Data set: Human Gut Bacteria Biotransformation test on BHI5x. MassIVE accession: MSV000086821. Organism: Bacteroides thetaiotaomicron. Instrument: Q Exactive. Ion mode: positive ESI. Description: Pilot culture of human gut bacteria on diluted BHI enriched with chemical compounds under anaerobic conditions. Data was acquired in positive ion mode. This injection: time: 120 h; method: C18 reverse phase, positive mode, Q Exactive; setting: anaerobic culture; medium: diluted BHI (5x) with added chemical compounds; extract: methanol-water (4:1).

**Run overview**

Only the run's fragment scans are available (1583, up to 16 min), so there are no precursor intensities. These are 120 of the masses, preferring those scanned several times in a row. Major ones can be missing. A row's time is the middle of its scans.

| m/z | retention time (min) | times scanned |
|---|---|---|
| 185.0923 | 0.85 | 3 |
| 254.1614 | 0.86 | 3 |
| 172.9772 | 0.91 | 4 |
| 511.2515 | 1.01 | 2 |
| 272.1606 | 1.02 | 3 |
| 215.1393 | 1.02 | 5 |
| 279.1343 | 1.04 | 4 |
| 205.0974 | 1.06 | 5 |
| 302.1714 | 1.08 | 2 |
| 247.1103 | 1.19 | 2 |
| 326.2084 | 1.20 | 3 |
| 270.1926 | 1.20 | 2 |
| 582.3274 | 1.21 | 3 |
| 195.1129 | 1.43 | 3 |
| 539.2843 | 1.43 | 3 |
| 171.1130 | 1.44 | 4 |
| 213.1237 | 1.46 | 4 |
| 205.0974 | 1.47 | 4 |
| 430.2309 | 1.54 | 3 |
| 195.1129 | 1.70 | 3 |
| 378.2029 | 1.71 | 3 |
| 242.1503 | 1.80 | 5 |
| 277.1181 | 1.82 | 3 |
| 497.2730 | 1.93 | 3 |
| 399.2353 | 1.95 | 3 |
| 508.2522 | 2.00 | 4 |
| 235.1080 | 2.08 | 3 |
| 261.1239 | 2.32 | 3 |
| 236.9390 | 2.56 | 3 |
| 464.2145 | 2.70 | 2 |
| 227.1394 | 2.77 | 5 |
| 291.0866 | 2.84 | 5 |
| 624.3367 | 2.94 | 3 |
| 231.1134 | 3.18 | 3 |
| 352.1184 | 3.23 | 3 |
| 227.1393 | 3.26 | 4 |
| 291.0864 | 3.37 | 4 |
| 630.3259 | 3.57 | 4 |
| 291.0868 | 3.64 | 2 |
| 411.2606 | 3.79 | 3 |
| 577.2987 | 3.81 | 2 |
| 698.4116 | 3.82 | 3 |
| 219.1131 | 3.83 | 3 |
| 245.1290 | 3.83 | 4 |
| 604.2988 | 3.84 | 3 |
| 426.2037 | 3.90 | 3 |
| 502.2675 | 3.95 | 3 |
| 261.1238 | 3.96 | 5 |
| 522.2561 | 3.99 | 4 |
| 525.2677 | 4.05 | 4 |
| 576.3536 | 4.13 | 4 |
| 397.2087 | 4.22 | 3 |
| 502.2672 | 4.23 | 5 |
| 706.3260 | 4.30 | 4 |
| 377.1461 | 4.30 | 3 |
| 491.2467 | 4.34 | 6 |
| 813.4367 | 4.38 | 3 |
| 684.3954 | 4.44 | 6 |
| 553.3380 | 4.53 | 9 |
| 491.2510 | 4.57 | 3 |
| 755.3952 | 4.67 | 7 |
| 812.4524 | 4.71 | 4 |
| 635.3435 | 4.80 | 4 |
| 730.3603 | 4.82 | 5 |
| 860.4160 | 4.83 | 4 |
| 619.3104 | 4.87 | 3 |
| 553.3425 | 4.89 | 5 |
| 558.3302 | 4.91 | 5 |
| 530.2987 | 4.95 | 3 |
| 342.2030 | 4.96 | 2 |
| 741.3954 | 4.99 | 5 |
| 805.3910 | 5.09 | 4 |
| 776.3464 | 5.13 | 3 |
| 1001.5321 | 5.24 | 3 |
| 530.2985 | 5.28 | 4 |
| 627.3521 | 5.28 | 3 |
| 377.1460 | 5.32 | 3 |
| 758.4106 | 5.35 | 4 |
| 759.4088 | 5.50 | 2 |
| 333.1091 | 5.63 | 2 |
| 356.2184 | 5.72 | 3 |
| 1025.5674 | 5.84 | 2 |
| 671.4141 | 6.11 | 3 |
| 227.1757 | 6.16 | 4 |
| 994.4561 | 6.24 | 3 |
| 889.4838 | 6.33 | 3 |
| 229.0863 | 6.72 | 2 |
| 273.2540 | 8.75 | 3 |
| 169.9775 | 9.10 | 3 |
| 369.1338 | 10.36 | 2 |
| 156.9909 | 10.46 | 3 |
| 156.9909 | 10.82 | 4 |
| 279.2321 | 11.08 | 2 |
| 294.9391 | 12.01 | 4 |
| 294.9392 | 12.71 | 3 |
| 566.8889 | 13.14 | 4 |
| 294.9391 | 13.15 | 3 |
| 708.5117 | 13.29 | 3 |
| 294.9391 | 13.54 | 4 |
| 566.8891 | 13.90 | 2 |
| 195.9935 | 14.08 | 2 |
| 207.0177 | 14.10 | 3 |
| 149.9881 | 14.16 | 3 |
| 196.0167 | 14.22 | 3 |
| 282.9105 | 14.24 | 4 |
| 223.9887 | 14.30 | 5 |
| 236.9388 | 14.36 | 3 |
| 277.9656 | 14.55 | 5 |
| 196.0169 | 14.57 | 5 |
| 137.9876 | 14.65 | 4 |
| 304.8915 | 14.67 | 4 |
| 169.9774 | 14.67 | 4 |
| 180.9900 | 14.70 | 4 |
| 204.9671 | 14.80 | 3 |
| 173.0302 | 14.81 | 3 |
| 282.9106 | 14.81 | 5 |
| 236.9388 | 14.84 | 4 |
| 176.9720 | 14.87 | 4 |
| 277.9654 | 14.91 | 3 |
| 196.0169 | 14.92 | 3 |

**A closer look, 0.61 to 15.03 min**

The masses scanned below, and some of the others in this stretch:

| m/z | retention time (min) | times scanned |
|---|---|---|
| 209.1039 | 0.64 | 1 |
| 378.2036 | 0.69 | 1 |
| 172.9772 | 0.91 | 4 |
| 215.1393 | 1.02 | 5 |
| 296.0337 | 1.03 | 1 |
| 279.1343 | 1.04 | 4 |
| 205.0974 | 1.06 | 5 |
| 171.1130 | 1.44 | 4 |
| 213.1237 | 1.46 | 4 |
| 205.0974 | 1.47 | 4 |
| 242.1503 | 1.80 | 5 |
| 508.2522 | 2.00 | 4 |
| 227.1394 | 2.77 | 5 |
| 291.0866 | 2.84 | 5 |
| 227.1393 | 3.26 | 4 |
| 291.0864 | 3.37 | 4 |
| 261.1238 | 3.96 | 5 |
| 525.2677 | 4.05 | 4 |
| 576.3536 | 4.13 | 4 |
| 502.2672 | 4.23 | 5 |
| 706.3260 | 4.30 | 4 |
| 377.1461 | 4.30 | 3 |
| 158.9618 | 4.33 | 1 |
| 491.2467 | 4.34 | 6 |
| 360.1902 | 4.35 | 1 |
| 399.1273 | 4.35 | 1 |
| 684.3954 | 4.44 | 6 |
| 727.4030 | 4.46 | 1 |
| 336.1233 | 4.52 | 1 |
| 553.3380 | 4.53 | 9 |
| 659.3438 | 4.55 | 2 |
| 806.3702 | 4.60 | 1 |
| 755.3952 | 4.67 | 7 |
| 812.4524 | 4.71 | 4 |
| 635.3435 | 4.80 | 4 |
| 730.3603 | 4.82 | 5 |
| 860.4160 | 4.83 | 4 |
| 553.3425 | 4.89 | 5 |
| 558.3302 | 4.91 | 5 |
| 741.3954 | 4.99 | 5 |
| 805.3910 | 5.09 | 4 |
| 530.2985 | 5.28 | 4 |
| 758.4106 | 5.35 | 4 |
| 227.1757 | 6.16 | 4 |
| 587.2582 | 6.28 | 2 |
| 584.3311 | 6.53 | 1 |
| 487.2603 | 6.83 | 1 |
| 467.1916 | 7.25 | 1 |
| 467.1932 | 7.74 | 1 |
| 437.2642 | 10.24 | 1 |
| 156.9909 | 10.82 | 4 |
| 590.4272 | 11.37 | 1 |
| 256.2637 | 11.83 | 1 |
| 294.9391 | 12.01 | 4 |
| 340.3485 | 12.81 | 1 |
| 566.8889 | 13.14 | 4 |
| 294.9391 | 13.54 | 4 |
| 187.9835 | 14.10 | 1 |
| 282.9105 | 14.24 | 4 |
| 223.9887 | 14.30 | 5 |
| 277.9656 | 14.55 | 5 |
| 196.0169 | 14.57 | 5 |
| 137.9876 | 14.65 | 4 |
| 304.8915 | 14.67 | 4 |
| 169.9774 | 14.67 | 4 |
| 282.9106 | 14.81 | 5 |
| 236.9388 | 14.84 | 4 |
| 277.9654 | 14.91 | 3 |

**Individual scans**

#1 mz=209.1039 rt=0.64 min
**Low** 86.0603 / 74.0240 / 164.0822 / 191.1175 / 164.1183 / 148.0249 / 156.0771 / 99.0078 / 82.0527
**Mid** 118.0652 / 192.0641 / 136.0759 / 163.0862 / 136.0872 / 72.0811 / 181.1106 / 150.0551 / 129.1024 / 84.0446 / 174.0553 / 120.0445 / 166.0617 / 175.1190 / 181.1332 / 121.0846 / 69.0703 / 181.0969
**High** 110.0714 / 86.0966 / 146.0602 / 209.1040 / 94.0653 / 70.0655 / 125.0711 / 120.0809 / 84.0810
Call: Ion formula C9H13N4O2+; adduct and structure open. Confidence 0.97. Likely class: Carboxylic acids and derivatives. A better scan would help confirm this.
Fragment ions:
m/z 209.1040 precursor
m/z 166.0617 C7H8N3O2+
m/z 164.0822 C8H10N3O+
m/z 156.0771 C6H10N3O2+
m/z 150.0551 C8H8NO2+
m/z 136.0872 C7H10N3+
m/z 136.0759 C8H10NO+
m/z 125.0711 C6H9N2O+
m/z 120.0809 C8H10N+
m/z 120.0445 C7H6NO+
m/z 118.0652 C8H8N+
m/z 110.0714 C5H8N3+
m/z 94.0653 C6H8N+
m/z 86.0603 C4H8NO+
m/z 84.0810 C5H10N+
m/z 84.0446 C4H6NO+
m/z 74.0240 C2H4NO2+
m/z 72.0811 C4H10N+
m/z 70.0655 C4H8N+
m/z 69.0703 C5H9+

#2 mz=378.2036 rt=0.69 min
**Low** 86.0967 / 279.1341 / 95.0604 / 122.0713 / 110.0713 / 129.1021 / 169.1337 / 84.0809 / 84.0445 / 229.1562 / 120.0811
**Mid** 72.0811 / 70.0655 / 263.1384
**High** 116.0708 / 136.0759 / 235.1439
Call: C19H28N3O5+; most likely C19H27N3O5 as [M+H]+. No structure assigned. Confidence 0.99. Likely class: Carboxylic acids and derivatives.
Fragment ions:
m/z 279.1341 C14H19N2O4+
m/z 263.1384 C14H19N2O3+
m/z 235.1439 C13H19N2O2+
m/z 136.0759 C8H10NO+
m/z 122.0713 C6H8N3+
m/z 116.0708 C5H10NO2+
m/z 95.0604 C5H7N2+
m/z 86.0967 C5H12N+
m/z 72.0811 C4H10N+
m/z 70.0655 C4H8N+
Candidates for C19H27N3O5 [M+H]+, with the chance of each:
Val-Tyr-Pro, CC(C)C(N)C(=O)NC(Cc1ccc(O)cc1)C(=O)N1CCCC1C(=O)O 0.27
Tyr-Val-Pro, CC(C)C(NC(=O)C(N)Cc1ccc(O)cc1)C(=O)N1CCCC1C(=O)O 0.20
something else 0.53

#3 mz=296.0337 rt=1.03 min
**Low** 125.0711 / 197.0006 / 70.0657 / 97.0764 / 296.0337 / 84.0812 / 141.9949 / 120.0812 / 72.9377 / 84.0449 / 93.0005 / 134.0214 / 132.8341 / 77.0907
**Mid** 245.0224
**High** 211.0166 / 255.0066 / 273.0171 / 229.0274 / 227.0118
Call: Small ions: 70.0657 C4H8N+. Formula: undetermined. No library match.

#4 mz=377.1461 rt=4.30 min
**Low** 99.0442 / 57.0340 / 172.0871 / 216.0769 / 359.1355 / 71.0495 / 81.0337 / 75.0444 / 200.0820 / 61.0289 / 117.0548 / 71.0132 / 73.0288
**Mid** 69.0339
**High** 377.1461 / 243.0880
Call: Level 2: Riboflavin | C17H20N4O6 | [M+H]+ | Cc1cc2nc3c(O)nc(=O)nc-3n(CC(O)C(O)C(O)CO)c2cc1C. (Organoheterocyclic compounds > Pteridines and derivatives).
Fragment ions:
m/z 377.1461 precursor
m/z 359.1355 C17H19N4O5+
m/z 243.0880 C12H11N4O2+ (piece *n1c2nc(=O)nc(O)c-2nc2cc(C)c(C)cc21)
m/z 216.0769 C11H10N3O2+
m/z 200.0820 C11H10N3O+
m/z 172.0871 C10H10N3+
m/z 117.0548 C5H9O3+
m/z 99.0442 C5H7O2+
m/z 81.0337 C5H5O+
m/z 75.0444 C3H7O2+
m/z 73.0288 C3H5O2+
m/z 71.0495 C4H7O+
m/z 71.0132 C3H3O2+
m/z 69.0339 C4H5O+
m/z 61.0289 C2H5O2+
m/z 57.0340 C3H5O+

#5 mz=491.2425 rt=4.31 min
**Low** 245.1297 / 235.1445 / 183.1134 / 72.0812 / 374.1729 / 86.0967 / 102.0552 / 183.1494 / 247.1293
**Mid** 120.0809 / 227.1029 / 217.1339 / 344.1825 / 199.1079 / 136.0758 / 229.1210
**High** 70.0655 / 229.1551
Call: Small ions: 136.0758 C8H10NO+, 120.0809 C8H10N+, 70.0655 C4H8N+. Possible markers: 120.0809 (phenylalanine immonium), 70.0655 (proline immonium). Formula: undetermined. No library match.

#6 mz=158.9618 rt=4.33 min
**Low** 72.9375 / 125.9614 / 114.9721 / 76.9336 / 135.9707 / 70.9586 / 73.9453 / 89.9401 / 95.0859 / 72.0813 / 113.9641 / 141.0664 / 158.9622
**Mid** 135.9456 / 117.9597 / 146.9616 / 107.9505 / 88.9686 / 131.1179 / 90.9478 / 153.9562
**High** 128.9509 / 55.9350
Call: Likely salt cluster ion. Confidence 0.80.

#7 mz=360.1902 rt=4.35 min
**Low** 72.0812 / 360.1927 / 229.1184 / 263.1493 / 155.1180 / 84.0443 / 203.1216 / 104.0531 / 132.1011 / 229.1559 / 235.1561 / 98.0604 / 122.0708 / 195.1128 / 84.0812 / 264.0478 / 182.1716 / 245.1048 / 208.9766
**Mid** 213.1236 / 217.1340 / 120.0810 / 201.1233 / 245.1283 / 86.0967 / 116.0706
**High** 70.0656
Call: Small ions: 120.0810 C8H10N+, 116.0706 C5H10NO2+, 86.0967 C5H12N+, 72.0812 C4H10N+, 70.0656 C4H8N+. Possible markers: 120.0810 (phenylalanine immonium), 86.0967 (leucine or isoleucine immonium), 70.0656 (proline immonium). Formula: undetermined. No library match.

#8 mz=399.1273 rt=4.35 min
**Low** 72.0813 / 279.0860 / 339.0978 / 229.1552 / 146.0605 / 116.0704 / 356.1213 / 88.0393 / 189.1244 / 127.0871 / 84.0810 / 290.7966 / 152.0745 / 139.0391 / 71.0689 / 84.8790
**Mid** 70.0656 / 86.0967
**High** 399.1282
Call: Appears at about the same time as scan 4, and the two masses fit one molecule, C17H20N4O6, as [M+H]+ there and [M+Na]+ here. [M+Na]+ of C17H20N4O6, probably Riboflavin, Cc1cc2nc3c(=O)[nH]c(=O)nc-3n(CC(O)C(O)C(O)CO)c2cc1C. Confidence 0.81. Likely class: Pteridines and derivatives.
Fragment ions:
m/z 399.1282 precursor
m/z 356.1213 C16H19N3NaO5+
m/z 146.0605 C9H8NO+
m/z 139.0391 C7H7O3+
m/z 127.0871 C6H11N2O+
m/z 116.0704 C5H10NO2+
m/z 88.0393 C3H6NO2+
m/z 86.0967 C5H12N+
m/z 84.0810 C5H10N+
m/z 72.0813 C4H10N+
m/z 70.0656 C4H8N+
Candidates for C17H20N4O6 [M+Na]+, with the chance of each:
Riboflavin, Cc1cc2nc3c(=O)[nH]c(=O)nc-3n(CC(O)C(O)C(O)CO)c2cc1C 0.81
something else 0.19

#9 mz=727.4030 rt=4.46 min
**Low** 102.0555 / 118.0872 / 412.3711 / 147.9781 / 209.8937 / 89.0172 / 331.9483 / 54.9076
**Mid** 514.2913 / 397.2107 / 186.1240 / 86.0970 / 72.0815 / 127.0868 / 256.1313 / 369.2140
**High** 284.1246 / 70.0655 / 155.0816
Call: Tentative composition C32H55N8O11+. Confidence 0.64.
Fragment ions:
m/z 514.2913 C28H40N3O6+
m/z 397.2107 C19H25N8O2+
m/z 284.1246 C12H18N3O5+
m/z 256.1313 C12H14N7+
m/z 186.1240 C8H16N3O2+
m/z 155.0816 C7H11N2O2+
m/z 127.0868 C6H11N2O+
m/z 118.0872 C5H12NO2+
m/z 102.0555 C4H8NO2+
m/z 86.0970 C5H12N+
m/z 72.0815 C4H10N+
m/z 70.0655 C4H8N+

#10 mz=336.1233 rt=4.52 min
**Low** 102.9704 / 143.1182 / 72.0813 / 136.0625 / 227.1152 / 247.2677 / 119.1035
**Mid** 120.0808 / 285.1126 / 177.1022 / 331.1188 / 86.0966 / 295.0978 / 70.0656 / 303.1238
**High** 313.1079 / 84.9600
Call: Small ions: 143.1182 C7H15N2O+, 120.0808 C8H10N+, 86.0966 C5H12N+, 72.0813 C4H10N+, 70.0656 C4H8N+. Possible markers: 120.0808 (phenylalanine immonium). Formula: undetermined. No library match.

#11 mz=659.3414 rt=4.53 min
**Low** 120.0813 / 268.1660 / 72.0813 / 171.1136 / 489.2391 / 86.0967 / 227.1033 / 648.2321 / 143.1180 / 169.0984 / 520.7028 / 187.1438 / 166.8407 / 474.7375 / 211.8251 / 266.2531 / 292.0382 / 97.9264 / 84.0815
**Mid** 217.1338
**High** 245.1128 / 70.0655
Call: [M+H]+ of C32H46N6O9; a weak lead is CC(NC(=O)C(N)C(C)C)C(=O)N1CCCC1C(=O)NC(Cc1ccccc1)C(=O)N1CCCC1C(=O)NC(CCC(=O)O)C(=O)O or something close to it. Confidence 0.64. Likely class: Carboxylic acids and derivatives.
Fragment ions:
m/z 489.2391 C29H33N2O5+
m/z 268.1660 C13H22N3O3+
m/z 245.1128 C10H17N2O5+
m/z 217.1338 C13H17N2O+
m/z 171.1136 C8H15N2O2+
m/z 120.0813 C8H10N+
m/z 86.0967 C5H12N+
m/z 72.0813 C4H10N+
m/z 70.0655 C4H8N+

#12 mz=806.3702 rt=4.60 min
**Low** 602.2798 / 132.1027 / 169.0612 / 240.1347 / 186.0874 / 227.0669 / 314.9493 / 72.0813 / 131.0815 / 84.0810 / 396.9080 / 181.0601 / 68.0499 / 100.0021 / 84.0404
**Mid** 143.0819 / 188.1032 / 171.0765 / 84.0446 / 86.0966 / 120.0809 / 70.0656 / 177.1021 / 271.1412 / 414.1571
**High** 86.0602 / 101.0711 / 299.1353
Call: Small ions: 171.0765 C7H11N2O3+, 169.0612 C7H9N2O3+, 143.0819 C6H11N2O2+, 131.0815 C5H11N2O2+, 120.0809 C8H10N+, 101.0711 C4H9N2O+, 86.0966 C5H12N+, 86.0602 C4H8NO+, 84.0810 C5H10N+, 84.0446 C4H6NO+, 72.0813 C4H10N+, 70.0656 C4H8N+. Possible markers: 120.0809 (phenylalanine immonium), 86.0966 (leucine or isoleucine immonium), 84.0446 (glutamate or glutamine fragment). Formula: undetermined. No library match.

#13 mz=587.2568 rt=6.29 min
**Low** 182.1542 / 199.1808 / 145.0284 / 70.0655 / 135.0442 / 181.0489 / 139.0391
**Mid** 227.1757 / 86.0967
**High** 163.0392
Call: Small ions: 86.0967 C5H12N+. Ranked ion formulas (unconfirmed): C25H39N4O12+ 0.47. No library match.

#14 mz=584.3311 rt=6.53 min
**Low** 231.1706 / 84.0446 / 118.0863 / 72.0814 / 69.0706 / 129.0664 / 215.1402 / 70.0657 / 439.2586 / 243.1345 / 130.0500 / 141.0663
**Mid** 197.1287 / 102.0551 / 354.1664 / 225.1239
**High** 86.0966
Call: C27H46N5O9+; most likely C27H45N5O9 as [M+H]+. No structure assigned. Confidence 0.85.
Fragment ions:
m/z 354.1664 C16H24N3O6+
m/z 231.1706 C11H23N2O3+
m/z 225.1239 C11H17N2O3+
m/z 197.1287 C10H17N2O2+
m/z 118.0863 C5H12NO2+
m/z 102.0551 C4H8NO2+
m/z 86.0966 C5H12N+
m/z 84.0446 C4H6NO+
Candidates for C27H45N5O9 [M+H]+, with the chance of each:
CCC(C)C(NC(=O)C1CCC(=O)N1)C(=O)NC(CCC(=O)O)C(=O)NC(C(=O)NC(C(=O)O)C(C)C)C(C)CC (in silico) 0.15
something else 0.85

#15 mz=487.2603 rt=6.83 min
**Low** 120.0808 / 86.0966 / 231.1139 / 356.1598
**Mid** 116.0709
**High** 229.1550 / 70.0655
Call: Small ions: 120.0808 C8H10N+, 116.0709 C5H10NO2+, 86.0966 C5H12N+, 70.0655 C4H8N+. Possible markers: 70.0655 (proline immonium). Ranked ion formulas (unconfirmed): C30H35N2O4+ 0.35. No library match.

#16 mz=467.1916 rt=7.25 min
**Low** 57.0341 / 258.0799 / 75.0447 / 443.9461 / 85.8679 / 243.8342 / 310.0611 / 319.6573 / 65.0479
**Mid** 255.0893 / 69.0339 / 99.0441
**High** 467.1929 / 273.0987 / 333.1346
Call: Small ions: 99.0441 C5H7O2+, 69.0339 C4H5O+. Formula: undetermined. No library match.

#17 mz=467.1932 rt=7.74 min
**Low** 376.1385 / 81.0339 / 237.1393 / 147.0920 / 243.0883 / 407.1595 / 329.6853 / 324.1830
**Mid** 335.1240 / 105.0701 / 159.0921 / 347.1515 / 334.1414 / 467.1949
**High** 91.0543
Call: C24H27N4O6+; most likely C24H26N4O6 as [M+H]+. No structure assigned. Confidence 0.86. Likely class: Pteridines and derivatives.
Fragment ions:
m/z 467.1949 precursor
m/z 347.1515 C20H19N4O2+
m/z 335.1240 C16H19N2O6+
m/z 334.1414 C18H22O6+•
m/z 237.1393 C16H17N2+
m/z 159.0921 C10H11N2+
m/z 147.0920 C9H11N2+
m/z 105.0701 C8H9+
m/z 91.0543 C7H7+
m/z 81.0339 C5H5O+

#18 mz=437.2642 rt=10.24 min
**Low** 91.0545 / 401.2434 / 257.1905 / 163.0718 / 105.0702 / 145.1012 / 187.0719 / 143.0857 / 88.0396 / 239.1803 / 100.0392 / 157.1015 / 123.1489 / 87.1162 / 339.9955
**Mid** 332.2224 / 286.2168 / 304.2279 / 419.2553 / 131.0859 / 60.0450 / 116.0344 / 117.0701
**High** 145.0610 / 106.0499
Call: C23H37N2O6+; most likely C23H36N2O6 as [M+H]+. No structure assigned. Confidence 0.82. Likely class: Carboxylic acids and derivatives.
Fragment ions:
m/z 419.2553 C23H35N2O5+
m/z 401.2434 C23H33N2O4+
m/z 332.2224 C20H30NO3+
m/z 304.2279 C19H30NO2+
m/z 286.2168 C19H28NO+
m/z 257.1905 C18H25O+
m/z 187.0719 C7H11N2O4+
m/z 163.0718 C5H11N2O4+
m/z 145.1012 C11H13+
m/z 145.0610 C5H9N2O3+
m/z 143.0857 C11H11+
m/z 131.0859 C10H11+
m/z 117.0701 C9H9+
m/z 116.0344 C4H6NO3+
m/z 106.0499 C3H8NO3+
m/z 105.0702 C8H9+
m/z 91.0545 C7H7+
m/z 88.0396 C3H6NO2+
m/z 60.0450 C2H6NO+
Candidates for C23H36N2O6 [M+H]+, with the chance of each:
O=C(CC(O)CCCCCCCCCc1ccccc1)NCC(=O)NC(CO)C(=O)O (in silico) 0.11
O=C(CCC(O)CCCCCCCCc1ccccc1)NCC(=O)NC(CO)C(=O)O (in silico) 0.03
something else 0.86

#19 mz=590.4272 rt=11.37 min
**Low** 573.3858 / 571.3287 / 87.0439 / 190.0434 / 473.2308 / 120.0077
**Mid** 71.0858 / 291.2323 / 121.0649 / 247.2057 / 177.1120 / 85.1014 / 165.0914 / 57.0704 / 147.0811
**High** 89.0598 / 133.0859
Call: [M+NH4]+ of C31H56O9; a weak lead is CCCCCCCCCc1ccc(OCCOCCOCCOCCOCCOCCOCCOCCO)cc1 or something close to it. Confidence 0.53. Likely class: Phenol ethers.
Fragment ions:
m/z 291.2323 C19H31O2+
m/z 247.2057 C17H27O+
m/z 165.0914 C10H13O2+
m/z 147.0811 C10H11O+
m/z 121.0649 C8H9O+
m/z 87.0439 C4H7O2+
m/z 85.1014 C6H13+
m/z 71.0858 C5H11+
m/z 57.0704 C4H9+
Candidates for C31H56O9 [M+NH4]+, with the chance of each:
CCCCCCCCCc1ccc(OCCOCCOCCOCCOCCOCCOCCOCCO)cc1 0.42
CCCCCCC(C)(C)c1ccc(OCCOCCOCCOCCOCCOCCOCCOCCO)cc1 0.07
CCC(C)CCC(CC)c1ccc(OCCOCCOCCOCCOCCOCCOCCOCCO)cc1 0.03
something else 0.48

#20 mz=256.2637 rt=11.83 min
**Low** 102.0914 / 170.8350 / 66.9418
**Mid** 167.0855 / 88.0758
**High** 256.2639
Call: C16H34NO+; most likely C16H33NO as [M+H]+. No structure assigned.

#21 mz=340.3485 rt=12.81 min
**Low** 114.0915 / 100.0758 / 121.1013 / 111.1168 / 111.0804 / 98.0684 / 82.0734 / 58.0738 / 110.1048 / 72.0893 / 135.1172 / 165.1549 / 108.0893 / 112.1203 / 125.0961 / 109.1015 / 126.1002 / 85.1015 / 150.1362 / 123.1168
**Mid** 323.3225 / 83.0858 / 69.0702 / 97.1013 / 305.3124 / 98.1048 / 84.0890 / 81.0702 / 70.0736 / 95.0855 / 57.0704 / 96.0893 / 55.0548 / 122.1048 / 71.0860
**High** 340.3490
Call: Neutral losses: NH3 to 323.3225, H2O + NH3 to 305.3124. Small ions: 135.1172 C10H15+, 125.0961 C8H13O+, 123.1168 C9H15+, 121.1013 C9H13+, 114.0915 C6H12NO+, 111.1168 C8H15+, 111.0804 C7H11O+, 109.1015 C8H13+, 100.0758 C5H10NO+, 97.1013 C7H13+, 95.0855 C7H11+, 85.1015 C6H13+, 83.0858 C6H11+, 81.0702 C6H9+, 71.0860 C5H11+, 69.0702 C5H9+, 57.0704 C4H9+. Formula: undetermined. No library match.

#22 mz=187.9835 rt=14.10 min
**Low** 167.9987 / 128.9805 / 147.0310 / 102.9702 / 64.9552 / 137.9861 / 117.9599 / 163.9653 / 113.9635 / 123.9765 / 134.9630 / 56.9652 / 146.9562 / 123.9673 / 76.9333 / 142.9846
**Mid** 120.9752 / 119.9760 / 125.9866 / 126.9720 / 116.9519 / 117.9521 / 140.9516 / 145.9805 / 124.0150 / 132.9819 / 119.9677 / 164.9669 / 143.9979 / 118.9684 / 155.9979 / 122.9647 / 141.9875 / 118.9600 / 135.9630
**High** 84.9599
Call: Likely inorganic or metal-containing ion. Confidence 0.80.

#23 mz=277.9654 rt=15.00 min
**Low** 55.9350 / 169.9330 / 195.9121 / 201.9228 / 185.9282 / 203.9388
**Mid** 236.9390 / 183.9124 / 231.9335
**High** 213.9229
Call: Likely inorganic or metal-containing ion. Confidence 0.80.

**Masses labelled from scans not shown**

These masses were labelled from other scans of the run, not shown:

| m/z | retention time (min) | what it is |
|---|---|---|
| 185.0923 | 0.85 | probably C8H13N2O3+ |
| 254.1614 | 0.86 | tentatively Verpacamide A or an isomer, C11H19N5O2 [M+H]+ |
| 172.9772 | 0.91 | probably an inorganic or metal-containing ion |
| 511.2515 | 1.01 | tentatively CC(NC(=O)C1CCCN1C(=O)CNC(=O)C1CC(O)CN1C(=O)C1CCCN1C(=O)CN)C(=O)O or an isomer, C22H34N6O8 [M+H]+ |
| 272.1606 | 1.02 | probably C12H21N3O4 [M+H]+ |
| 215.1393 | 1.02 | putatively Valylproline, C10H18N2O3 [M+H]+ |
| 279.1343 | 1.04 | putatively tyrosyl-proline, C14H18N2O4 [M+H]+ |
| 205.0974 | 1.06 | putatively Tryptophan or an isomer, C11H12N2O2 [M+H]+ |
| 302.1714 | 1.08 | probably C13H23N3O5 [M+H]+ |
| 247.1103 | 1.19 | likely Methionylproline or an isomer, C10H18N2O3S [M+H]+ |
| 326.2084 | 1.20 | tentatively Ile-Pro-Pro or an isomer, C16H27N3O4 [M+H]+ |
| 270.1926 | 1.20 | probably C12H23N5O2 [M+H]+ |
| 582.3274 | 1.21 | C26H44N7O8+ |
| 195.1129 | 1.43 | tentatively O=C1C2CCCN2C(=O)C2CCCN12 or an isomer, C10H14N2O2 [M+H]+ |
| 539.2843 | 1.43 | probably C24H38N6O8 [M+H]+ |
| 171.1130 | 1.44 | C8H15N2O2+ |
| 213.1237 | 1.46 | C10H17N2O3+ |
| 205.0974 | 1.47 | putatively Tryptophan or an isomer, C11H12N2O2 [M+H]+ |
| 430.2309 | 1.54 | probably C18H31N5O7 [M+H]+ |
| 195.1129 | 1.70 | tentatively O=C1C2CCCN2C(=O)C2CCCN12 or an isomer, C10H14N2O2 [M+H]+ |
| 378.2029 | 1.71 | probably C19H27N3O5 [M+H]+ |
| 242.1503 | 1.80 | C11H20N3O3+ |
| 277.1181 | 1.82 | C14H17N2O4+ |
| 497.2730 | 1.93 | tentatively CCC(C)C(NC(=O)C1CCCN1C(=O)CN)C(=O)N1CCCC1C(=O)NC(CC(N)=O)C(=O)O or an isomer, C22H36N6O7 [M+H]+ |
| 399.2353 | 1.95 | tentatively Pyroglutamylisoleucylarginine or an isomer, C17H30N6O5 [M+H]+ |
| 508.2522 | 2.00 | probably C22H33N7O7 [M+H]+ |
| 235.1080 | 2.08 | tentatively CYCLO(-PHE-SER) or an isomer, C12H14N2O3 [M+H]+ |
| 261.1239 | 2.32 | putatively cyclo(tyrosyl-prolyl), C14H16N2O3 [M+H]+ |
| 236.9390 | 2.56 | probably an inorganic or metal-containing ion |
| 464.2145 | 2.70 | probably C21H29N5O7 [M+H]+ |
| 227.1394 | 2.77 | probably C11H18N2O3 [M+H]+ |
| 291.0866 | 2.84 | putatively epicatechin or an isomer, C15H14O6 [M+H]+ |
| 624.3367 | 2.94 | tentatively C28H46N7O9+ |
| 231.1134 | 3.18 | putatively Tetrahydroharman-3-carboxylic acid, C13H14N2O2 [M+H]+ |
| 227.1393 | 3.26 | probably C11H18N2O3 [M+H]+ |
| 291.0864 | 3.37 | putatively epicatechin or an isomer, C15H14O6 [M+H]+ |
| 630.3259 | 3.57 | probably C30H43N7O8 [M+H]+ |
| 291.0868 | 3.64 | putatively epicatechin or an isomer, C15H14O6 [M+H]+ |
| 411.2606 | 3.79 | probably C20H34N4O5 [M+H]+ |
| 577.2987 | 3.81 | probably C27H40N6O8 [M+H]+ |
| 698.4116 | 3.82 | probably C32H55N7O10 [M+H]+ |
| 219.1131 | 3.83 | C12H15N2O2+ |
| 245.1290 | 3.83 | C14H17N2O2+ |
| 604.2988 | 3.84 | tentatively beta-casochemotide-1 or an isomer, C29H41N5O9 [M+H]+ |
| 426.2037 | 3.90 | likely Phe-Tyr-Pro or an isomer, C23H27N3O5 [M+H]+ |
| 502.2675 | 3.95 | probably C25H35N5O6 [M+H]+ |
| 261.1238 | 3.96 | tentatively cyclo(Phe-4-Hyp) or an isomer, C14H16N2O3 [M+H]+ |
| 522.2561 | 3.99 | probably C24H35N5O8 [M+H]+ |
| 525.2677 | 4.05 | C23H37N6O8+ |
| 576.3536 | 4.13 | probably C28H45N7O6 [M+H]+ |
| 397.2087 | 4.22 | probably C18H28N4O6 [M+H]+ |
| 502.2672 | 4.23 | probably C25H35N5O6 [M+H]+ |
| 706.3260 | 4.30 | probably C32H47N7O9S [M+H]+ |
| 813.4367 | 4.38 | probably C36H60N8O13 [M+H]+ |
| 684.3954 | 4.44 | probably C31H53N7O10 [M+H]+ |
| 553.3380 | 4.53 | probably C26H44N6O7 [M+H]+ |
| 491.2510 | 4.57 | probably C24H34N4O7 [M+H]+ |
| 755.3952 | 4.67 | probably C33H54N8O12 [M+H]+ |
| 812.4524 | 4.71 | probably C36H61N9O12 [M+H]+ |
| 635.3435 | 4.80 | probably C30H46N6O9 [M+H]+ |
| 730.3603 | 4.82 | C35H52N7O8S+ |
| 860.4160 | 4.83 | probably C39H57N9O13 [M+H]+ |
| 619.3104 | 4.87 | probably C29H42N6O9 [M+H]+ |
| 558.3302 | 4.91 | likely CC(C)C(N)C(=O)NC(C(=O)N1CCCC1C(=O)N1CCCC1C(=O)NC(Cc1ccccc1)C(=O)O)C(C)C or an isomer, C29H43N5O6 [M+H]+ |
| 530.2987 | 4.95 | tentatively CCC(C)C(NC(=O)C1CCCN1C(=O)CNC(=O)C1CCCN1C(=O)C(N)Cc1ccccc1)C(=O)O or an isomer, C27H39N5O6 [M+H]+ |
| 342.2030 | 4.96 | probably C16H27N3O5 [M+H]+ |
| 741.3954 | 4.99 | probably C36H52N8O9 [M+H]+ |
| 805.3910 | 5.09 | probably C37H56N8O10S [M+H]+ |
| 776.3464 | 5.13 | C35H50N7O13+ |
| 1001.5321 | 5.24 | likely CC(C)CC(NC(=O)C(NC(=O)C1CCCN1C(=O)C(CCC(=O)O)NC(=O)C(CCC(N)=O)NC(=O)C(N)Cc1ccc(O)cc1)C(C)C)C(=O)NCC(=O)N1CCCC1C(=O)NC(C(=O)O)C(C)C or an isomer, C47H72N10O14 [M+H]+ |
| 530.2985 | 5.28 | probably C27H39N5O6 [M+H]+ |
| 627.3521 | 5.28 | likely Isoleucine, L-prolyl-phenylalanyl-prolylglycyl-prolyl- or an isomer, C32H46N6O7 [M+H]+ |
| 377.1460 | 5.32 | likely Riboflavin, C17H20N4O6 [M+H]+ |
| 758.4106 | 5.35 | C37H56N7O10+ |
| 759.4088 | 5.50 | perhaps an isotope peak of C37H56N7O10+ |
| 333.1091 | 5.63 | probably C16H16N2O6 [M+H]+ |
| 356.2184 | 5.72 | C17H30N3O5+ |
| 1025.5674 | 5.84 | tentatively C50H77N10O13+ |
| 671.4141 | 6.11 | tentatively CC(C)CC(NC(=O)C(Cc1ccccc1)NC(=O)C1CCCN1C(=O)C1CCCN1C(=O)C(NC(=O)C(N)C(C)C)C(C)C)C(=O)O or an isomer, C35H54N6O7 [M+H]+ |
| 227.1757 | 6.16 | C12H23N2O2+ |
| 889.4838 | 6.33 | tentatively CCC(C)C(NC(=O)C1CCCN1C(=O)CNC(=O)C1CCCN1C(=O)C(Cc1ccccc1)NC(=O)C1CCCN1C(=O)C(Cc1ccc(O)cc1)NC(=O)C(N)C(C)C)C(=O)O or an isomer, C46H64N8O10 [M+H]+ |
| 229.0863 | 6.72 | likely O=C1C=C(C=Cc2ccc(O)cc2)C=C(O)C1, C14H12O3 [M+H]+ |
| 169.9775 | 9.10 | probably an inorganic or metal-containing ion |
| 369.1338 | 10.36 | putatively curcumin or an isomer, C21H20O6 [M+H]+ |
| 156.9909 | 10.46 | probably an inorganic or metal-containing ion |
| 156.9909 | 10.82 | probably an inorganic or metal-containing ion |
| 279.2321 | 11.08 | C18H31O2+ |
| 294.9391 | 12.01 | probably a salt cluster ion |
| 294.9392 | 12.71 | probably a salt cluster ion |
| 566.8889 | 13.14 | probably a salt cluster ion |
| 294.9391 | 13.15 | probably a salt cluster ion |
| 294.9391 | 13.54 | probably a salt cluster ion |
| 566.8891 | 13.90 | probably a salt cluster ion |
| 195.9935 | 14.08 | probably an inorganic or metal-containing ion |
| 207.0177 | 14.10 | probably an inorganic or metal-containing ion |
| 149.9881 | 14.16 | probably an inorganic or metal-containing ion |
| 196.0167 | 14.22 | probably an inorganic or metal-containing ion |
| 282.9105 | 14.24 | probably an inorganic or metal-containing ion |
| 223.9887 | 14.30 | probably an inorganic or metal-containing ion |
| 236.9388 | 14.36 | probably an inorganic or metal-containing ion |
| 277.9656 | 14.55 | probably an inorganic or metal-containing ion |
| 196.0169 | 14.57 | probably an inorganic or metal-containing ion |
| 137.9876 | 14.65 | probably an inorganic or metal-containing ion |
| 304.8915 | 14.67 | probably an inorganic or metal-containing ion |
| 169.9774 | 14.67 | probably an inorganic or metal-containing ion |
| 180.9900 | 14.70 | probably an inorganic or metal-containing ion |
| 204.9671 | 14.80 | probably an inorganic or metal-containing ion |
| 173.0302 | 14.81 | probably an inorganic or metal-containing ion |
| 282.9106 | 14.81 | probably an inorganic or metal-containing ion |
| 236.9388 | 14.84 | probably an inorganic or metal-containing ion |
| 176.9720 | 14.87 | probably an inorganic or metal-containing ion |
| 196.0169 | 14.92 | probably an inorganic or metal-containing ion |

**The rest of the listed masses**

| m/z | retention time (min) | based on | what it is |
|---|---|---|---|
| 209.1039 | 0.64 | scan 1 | probably C9H13N4O2+ |
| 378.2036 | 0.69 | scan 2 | probably C19H27N3O5 [M+H]+ |
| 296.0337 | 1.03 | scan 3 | unknown |
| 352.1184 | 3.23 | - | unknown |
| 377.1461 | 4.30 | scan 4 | putatively Riboflavin, C17H20N4O6 [M+H]+ |
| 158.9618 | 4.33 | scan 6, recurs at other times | probably a salt cluster ion (perhaps background, or a peak's tail) |
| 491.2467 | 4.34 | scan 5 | unknown |
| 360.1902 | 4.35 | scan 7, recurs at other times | unknown (perhaps background, or a peak's tail) |
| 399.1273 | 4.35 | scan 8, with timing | probably [M+Na]+ of the molecule that gives 377.1461 (putatively Riboflavin) |
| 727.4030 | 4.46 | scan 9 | tentatively C32H55N8O11+ |
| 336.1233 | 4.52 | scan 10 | unknown |
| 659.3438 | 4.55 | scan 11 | tentatively CC(NC(=O)C(N)C(C)C)C(=O)N1CCCC1C(=O)NC(Cc1ccccc1)C(=O)N1CCCC1C(=O)NC(CCC(=O)O)C(=O)O or an isomer, C32H46N6O9 [M+H]+ |
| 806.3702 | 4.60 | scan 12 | unknown |
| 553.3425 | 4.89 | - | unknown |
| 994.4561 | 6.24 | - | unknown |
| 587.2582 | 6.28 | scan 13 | unknown |
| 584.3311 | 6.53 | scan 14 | probably C27H45N5O9 [M+H]+ |
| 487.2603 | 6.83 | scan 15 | unknown |
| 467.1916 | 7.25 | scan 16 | unknown |
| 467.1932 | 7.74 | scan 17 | probably C24H26N4O6 [M+H]+ |
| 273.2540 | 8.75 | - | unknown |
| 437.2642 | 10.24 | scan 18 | probably C23H36N2O6 [M+H]+ |
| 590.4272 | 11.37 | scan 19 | tentatively CCCCCCCCCc1ccc(OCCOCCOCCOCCOCCOCCOCCOCCO)cc1 or an isomer, C31H56O9 [M+NH4]+, usually a lab contaminant |
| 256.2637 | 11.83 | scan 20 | probably C16H33NO [M+H]+ |
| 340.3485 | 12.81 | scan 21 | unknown |
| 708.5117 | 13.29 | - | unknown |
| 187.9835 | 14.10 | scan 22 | probably an inorganic or metal-containing ion |
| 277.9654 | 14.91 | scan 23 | probably an inorganic or metal-containing ion |

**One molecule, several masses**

- At 4.30 min, 2 masses probably come from one molecule, putatively Riboflavin (C17H20N4O6): 377.1461 [M+H]+ and 399.1273 [M+Na]+.